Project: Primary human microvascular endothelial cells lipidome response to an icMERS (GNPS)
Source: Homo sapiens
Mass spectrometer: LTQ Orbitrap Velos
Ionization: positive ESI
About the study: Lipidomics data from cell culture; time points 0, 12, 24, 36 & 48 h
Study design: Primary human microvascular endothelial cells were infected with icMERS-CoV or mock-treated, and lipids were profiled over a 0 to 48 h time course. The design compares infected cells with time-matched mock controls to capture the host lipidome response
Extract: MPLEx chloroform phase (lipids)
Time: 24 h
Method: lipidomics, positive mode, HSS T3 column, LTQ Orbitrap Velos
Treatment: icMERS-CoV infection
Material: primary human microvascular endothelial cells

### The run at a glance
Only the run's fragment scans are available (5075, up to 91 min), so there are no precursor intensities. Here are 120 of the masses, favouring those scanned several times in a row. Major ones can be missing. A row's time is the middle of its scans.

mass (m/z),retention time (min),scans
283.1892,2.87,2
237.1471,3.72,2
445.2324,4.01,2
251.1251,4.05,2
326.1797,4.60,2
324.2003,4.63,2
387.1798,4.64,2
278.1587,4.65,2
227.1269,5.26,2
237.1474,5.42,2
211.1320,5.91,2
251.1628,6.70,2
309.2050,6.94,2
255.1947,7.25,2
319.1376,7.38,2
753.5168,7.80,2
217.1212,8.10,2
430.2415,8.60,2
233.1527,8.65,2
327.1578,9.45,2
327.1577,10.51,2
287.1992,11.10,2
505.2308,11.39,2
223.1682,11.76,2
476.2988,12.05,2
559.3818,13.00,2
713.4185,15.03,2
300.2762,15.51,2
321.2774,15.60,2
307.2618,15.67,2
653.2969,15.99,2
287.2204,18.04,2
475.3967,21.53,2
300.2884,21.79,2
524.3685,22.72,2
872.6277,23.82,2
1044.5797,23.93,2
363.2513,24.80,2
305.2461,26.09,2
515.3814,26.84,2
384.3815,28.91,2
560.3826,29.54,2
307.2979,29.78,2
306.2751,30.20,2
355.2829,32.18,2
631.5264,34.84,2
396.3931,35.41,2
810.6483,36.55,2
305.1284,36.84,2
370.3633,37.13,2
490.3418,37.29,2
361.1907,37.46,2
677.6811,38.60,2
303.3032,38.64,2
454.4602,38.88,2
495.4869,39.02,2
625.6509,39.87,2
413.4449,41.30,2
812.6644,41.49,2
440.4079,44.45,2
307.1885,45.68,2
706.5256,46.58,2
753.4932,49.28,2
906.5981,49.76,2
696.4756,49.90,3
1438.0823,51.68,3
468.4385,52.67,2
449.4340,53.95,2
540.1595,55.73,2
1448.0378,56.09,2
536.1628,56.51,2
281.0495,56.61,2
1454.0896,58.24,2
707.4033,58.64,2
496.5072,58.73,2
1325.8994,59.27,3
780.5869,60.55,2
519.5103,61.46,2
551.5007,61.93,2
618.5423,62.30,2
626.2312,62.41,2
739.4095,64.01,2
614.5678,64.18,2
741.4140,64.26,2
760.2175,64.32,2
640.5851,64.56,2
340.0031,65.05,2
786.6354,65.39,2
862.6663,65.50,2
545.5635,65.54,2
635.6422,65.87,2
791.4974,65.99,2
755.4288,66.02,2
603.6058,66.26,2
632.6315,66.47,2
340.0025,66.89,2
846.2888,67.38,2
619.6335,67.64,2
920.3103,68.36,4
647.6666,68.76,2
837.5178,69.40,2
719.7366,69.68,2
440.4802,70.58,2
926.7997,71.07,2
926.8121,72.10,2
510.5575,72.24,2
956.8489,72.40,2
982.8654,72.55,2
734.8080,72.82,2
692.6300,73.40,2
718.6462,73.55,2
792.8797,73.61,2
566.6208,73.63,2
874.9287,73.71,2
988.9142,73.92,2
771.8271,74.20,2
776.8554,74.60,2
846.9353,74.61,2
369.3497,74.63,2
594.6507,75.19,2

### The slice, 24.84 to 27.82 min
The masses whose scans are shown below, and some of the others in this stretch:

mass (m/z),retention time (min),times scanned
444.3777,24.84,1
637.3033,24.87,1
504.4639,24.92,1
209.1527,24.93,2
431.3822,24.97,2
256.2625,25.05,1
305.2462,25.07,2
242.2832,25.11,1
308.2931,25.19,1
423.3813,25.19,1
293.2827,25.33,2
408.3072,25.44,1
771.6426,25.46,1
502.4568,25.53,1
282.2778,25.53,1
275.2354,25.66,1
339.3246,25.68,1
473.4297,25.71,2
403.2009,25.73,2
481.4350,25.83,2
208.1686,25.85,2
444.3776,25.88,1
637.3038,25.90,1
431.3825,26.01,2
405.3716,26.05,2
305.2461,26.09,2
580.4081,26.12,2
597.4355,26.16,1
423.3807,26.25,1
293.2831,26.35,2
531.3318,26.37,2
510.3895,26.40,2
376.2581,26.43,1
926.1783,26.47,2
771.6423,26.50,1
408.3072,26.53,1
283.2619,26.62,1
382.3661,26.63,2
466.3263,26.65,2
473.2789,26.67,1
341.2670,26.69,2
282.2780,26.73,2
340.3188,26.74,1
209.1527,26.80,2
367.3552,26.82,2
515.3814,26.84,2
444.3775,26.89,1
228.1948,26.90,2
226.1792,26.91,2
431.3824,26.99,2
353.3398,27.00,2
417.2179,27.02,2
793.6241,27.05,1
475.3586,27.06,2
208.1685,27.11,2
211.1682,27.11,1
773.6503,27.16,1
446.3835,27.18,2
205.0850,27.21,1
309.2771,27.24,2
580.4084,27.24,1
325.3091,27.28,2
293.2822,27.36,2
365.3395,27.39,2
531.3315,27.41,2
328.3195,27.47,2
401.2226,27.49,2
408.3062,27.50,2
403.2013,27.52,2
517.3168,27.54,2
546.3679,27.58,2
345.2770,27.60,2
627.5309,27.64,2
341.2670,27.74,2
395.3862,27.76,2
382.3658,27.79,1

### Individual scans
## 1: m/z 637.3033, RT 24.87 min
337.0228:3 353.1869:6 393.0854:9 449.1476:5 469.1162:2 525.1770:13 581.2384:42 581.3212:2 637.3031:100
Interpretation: Tentative composition C33H51O8P2+. A better scan would help confirm this.

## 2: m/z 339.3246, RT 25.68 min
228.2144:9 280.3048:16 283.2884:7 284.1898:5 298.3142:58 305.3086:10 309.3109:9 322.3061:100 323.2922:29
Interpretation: Tentative composition C22H43O2+. Much of the strong signal is not assigned to this ion.

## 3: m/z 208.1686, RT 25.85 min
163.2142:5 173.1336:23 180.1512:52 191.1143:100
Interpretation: Composition C13H22NO+; not identified further. A better scan would help confirm this. Much of the strong signal is not assigned to this ion.

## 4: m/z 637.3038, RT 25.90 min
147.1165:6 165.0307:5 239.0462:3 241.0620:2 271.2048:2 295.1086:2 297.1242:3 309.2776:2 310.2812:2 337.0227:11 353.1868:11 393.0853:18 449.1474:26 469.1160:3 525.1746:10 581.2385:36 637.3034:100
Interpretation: Tentative composition C33H51O8P2+. Estimated probability 0.61.
Chance of each structure for C33H50O8P2 [M+H]+:
- CC(C)(C)c1ccc(OP2(=O)OCC3(CO2)COP(=O)(Oc2ccc(C(C)(C)C)cc2C(C)(C)C)OC3)c(C(C)(C)C)c1, p=0.41
- something else, p=0.59
Annotated peaks:
- 637.3034 precursor
- 581.2385 C29H43O8P2+
- 469.1160 C21H27O8P2+
- 449.1474 C19H31O8P2+
- 393.0853 C15H23O8P2+
- 353.1868 C19H30O4P+
- 337.0227 C11H15O8P2+
- 309.2776 C20H37O2+
- 297.1242 C15H22O4P+
- 295.1086 C15H20O4P+
- 271.2048 C19H27O+
- 241.0620 C11H14O4P+
- 239.0462 C11H12O4P+
- 165.0307 C5H10O4P+
- 147.1165 C11H15+

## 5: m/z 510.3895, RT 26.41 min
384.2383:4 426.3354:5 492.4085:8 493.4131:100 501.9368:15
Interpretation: Composition C26H57NO6P+; not identified further. A better scan would help confirm this. Much of the strong signal is not assigned to this ion.

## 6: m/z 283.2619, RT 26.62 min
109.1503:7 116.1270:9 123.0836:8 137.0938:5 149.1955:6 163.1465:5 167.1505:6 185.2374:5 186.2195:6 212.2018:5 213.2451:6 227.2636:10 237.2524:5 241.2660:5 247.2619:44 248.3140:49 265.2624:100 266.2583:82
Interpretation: Tentative composition C18H35O2+. Another ion of the same compound would help confirm this.

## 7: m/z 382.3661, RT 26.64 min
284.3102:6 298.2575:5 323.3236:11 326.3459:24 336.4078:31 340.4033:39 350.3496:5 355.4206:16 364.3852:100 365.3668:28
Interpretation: Composition C24H48NO2+; not identified further. A better scan would help confirm this.

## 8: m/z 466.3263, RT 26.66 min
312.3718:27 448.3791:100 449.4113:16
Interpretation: Composition C23H49NO6P+; not identified further. A better scan would help confirm this. Much of the strong signal is not assigned to this ion.

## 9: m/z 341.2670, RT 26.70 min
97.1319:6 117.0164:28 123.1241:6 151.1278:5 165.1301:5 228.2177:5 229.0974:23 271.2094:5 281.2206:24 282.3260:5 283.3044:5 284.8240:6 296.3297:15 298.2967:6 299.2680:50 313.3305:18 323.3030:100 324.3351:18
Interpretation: Tentative composition C20H37O4+. Another ion of the same compound would help confirm this.

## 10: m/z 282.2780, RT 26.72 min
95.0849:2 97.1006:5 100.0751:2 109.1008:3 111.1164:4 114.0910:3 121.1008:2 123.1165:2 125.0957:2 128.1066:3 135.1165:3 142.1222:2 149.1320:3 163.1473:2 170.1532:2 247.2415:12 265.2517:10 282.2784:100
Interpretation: A weak lead: FA 18:1 amide, C18H35NO, [M+H]+. Estimated probability 0.61.
Annotated peaks:
- 282.2784 precursor
- 265.2517 C18H33O+
- 247.2415 C18H31+
- 170.1532 C10H20NO+
- 149.1320 C11H17+
- 142.1222 C8H16NO+
- 135.1165 C10H15+
- 128.1066 C7H14NO+
- 125.0957 C8H13O+
- 123.1165 C9H15+
- 121.1008 C9H13+
- 114.0910 C6H12NO+
- 111.1164 C8H15+
- 109.1008 C8H13+
- 100.0751 C5H10NO+
- 97.1006 C7H13+
- 95.0849 C7H11+

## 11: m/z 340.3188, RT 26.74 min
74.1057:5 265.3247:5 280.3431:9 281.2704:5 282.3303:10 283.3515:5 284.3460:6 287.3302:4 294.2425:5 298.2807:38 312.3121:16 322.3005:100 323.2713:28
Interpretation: Tentative composition C21H42NO2+. A better scan would help confirm this.

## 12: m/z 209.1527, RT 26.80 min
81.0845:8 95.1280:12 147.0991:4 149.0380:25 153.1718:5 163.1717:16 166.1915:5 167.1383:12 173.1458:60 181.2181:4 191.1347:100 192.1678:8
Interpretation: Composition C13H21O2+; not identified further. A better scan would help confirm this. Much of the strong signal is not assigned to this ion.

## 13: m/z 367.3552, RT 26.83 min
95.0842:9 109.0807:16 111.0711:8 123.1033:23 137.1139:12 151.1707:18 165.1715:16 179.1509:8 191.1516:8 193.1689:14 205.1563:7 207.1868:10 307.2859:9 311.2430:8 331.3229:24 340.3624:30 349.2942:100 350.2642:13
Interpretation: Tentative composition C24H47O2+. Much of the strong signal is not assigned to this ion.

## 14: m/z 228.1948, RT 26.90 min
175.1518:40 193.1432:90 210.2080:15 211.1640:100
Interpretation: Tentative composition C13H26NO2+. A better scan would help confirm this. Much of the strong signal is not assigned to this ion.

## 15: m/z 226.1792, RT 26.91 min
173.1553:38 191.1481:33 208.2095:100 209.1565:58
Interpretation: Composition C13H24NO2+; not identified further. A better scan would help confirm this. Much of the strong signal is not assigned to this ion.

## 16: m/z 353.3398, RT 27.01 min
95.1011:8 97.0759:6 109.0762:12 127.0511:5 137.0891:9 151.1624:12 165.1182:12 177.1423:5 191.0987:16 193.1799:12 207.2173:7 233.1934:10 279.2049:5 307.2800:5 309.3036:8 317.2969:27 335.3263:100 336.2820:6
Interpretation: Composition C23H45O2+; not identified further. A better scan would help confirm this.

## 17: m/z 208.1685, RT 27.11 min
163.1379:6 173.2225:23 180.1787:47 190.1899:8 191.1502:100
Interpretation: Composition C13H22NO+; not identified further. A better scan would help confirm this. Much of the strong signal is not assigned to this ion.

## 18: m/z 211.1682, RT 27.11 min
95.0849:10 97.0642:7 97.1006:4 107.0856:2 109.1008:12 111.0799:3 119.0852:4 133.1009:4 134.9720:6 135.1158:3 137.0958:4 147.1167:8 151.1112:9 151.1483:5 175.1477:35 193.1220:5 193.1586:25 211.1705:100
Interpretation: Candidate ion formulas, none certain: C13H23O2+, score 0.94. If C13H23O2+: fragments: 193.1586 C13H21O+, 175.1477 C13H19+, 151.1483 C11H19+, 151.1112 C10H15O+, 147.1167 C11H15+, 137.0958 C9H13O+, 135.1158 C10H15+, 133.1009 C10H13+, 111.0799 C7H11O+, 109.1008 C8H13+, 107.0856 C8H11+, 97.1006 C7H13+, 97.0642 C6H9O+, 95.0849 C7H11+. Losses from the precursor: H2O to 193.1586, 2 H2O to 175.1477, C2H4O2 to 151.1483.

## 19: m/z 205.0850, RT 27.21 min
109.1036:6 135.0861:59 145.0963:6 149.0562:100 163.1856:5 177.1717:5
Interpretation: Composition C12H13O3+; not identified further. A better scan would help confirm this. Much of the strong signal is not assigned to this ion.

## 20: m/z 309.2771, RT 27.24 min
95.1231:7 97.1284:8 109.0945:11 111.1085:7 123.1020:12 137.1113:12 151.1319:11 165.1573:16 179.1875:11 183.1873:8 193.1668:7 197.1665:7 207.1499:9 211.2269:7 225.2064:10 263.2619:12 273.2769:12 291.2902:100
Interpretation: Tentative composition C20H37O2+. Much of the strong signal is not assigned to this ion.

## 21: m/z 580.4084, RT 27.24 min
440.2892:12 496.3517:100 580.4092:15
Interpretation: Tentative composition C35H54N3O4+. Estimated probability 0.64.
Annotated peaks:
- 580.4092 precursor
- 496.3517 C30H46N3O3+
- 440.2892 C26H38N3O3+

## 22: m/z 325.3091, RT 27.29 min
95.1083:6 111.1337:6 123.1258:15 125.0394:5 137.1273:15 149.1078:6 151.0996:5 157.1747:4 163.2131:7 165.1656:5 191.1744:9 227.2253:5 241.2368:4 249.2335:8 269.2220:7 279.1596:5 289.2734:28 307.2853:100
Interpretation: Composition C21H41O2+; not identified further. A better scan would help confirm this. Much of the strong signal is not assigned to this ion.

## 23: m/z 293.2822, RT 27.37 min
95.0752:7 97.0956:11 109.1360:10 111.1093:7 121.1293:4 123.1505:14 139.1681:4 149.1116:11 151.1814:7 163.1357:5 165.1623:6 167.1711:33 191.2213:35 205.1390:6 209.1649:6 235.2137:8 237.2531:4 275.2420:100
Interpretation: Composition C20H37O+; not identified further. A better scan would help confirm this. Much of the strong signal is not assigned to this ion.

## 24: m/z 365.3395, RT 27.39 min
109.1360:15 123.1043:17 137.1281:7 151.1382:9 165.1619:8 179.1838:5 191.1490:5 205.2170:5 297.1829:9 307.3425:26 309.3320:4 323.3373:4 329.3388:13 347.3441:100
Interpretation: Composition C24H45O2+; not identified further. A better scan would help confirm this. Much of the strong signal is not assigned to this ion.

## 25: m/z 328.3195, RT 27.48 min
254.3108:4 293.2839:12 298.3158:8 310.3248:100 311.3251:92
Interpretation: Composition C20H42NO2+; not identified further. Much of the strong signal is not assigned to this ion.

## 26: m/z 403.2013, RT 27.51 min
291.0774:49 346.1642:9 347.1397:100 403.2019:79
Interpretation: Tentative composition C23H32O4P+. Estimated probability 0.67.
Chance of each structure for C23H31O4P [M+H]+:
- Cc1cc2c(c(C(C)(C)C)c1)OP(=O)(O)Oc1c(cc(C)cc1C(C)(C)C)C2, p=0.46
- something else, p=0.54
Annotated peaks:
- 403.2019 precursor
- 347.1397 C19H24O4P+
- 291.0774 C15H16O4P+

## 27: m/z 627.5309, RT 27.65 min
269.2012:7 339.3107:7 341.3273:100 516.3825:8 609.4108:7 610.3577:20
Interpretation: Tentative composition C41H71O4+. A better scan would help confirm this. Much of the strong signal is not assigned to this ion.

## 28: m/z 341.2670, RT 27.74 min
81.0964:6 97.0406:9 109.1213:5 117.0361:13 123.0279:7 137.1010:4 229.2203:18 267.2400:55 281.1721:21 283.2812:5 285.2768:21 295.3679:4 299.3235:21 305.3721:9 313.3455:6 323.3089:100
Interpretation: Tentative composition C20H37O4+. A better scan would help confirm this. Much of the strong signal is not assigned to this ion.

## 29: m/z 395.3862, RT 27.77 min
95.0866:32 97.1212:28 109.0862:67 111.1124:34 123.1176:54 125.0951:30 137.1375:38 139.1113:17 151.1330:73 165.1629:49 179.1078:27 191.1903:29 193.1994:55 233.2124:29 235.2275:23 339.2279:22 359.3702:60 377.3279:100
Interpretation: Composition C26H51O2+; not identified further. A better scan would help confirm this. Much of the strong signal is not assigned to this ion.

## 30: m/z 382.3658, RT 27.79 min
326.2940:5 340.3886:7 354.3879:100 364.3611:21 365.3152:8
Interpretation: Tentative composition C24H48NO2+. Much of the strong signal is not assigned to this ion.

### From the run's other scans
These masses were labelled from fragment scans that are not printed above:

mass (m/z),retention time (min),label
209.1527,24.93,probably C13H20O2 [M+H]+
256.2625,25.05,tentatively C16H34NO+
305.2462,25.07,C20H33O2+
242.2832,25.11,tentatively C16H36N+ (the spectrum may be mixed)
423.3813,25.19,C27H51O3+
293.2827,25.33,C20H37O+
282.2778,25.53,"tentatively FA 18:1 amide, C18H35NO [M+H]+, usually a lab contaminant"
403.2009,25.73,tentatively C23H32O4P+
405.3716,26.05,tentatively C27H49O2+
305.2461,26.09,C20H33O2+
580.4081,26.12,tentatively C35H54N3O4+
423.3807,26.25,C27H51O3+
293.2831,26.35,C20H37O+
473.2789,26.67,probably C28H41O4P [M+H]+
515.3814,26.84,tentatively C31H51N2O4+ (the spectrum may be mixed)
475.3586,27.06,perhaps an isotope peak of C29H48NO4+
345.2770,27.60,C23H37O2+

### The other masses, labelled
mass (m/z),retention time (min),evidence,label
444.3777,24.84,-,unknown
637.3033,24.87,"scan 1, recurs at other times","tentatively C33H51O8P2+ (perhaps background, or a peak's tail)"
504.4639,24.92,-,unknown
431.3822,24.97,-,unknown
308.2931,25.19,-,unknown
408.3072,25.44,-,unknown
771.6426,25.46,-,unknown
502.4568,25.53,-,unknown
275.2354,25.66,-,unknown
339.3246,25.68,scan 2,tentatively C22H43O2+ (the spectrum may be mixed)
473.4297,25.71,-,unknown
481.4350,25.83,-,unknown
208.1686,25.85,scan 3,probably C13H22NO+ (the spectrum may be mixed)
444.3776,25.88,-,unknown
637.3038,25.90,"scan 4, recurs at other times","tentatively C33H51O8P2+ (perhaps background, or a peak's tail)"
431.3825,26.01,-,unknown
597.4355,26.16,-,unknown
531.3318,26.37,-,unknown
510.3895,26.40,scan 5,probably C26H57NO6P+ (the spectrum may be mixed)
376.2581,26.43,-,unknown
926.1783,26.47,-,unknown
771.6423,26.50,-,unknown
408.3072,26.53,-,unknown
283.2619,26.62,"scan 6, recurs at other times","tentatively C18H35O2+ (perhaps background, or a peak's tail)"
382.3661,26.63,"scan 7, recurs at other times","probably C24H48NO2+ (perhaps background, or a peak's tail)"
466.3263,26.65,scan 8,probably C23H49NO6P+ (the spectrum may be mixed)
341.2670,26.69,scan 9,tentatively C20H37O4+
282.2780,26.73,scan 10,"tentatively FA 18:1 amide, C18H35NO [M+H]+, usually a lab contaminant"
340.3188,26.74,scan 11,tentatively C21H42NO2+
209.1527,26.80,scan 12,probably C13H21O2+ (the spectrum may be mixed)
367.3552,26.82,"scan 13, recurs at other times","tentatively C24H47O2+ (the spectrum may be mixed) (perhaps background, or a peak's tail)"
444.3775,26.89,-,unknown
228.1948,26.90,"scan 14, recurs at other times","tentatively C13H26NO2+ (the spectrum may be mixed) (perhaps background, or a peak's tail)"
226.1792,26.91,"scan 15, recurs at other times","probably C13H24NO2+ (the spectrum may be mixed) (perhaps background, or a peak's tail)"
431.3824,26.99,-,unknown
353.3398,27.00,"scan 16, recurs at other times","probably C23H45O2+ (perhaps background, or a peak's tail)"
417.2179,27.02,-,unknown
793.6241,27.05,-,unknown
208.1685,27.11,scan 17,probably C13H22NO+ (the spectrum may be mixed)
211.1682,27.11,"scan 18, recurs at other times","unknown (perhaps background, or a peak's tail)"
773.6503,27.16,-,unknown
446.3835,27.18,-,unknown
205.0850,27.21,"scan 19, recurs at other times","probably C12H13O3+ (the spectrum may be mixed) (perhaps background, or a peak's tail)"
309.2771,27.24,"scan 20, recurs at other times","tentatively C20H37O2+ (the spectrum may be mixed) (perhaps background, or a peak's tail)"
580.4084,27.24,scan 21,tentatively C35H54N3O4+
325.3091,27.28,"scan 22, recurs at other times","probably C21H41O2+ (the spectrum may be mixed) (perhaps background, or a peak's tail)"
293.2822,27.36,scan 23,probably C20H37O+ (the spectrum may be mixed)
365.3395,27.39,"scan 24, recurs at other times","probably C24H45O2+ (the spectrum may be mixed) (perhaps background, or a peak's tail)"
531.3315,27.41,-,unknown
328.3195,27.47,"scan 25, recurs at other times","probably C20H42NO2+ (the spectrum may be mixed) (perhaps background, or a peak's tail)"
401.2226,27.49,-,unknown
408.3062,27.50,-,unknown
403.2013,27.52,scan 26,tentatively C23H32O4P+
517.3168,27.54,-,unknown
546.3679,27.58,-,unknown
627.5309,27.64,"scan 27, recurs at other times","tentatively C41H71O4+ (the spectrum may be mixed) (perhaps background, or a peak's tail)"
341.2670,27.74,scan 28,tentatively C20H37O4+ (the spectrum may be mixed)
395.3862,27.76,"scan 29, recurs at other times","probably C26H51O2+ (the spectrum may be mixed) (perhaps background, or a peak's tail)"
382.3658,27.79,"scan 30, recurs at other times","tentatively C24H48NO2+ (the spectrum may be mixed) (perhaps background, or a peak's tail)"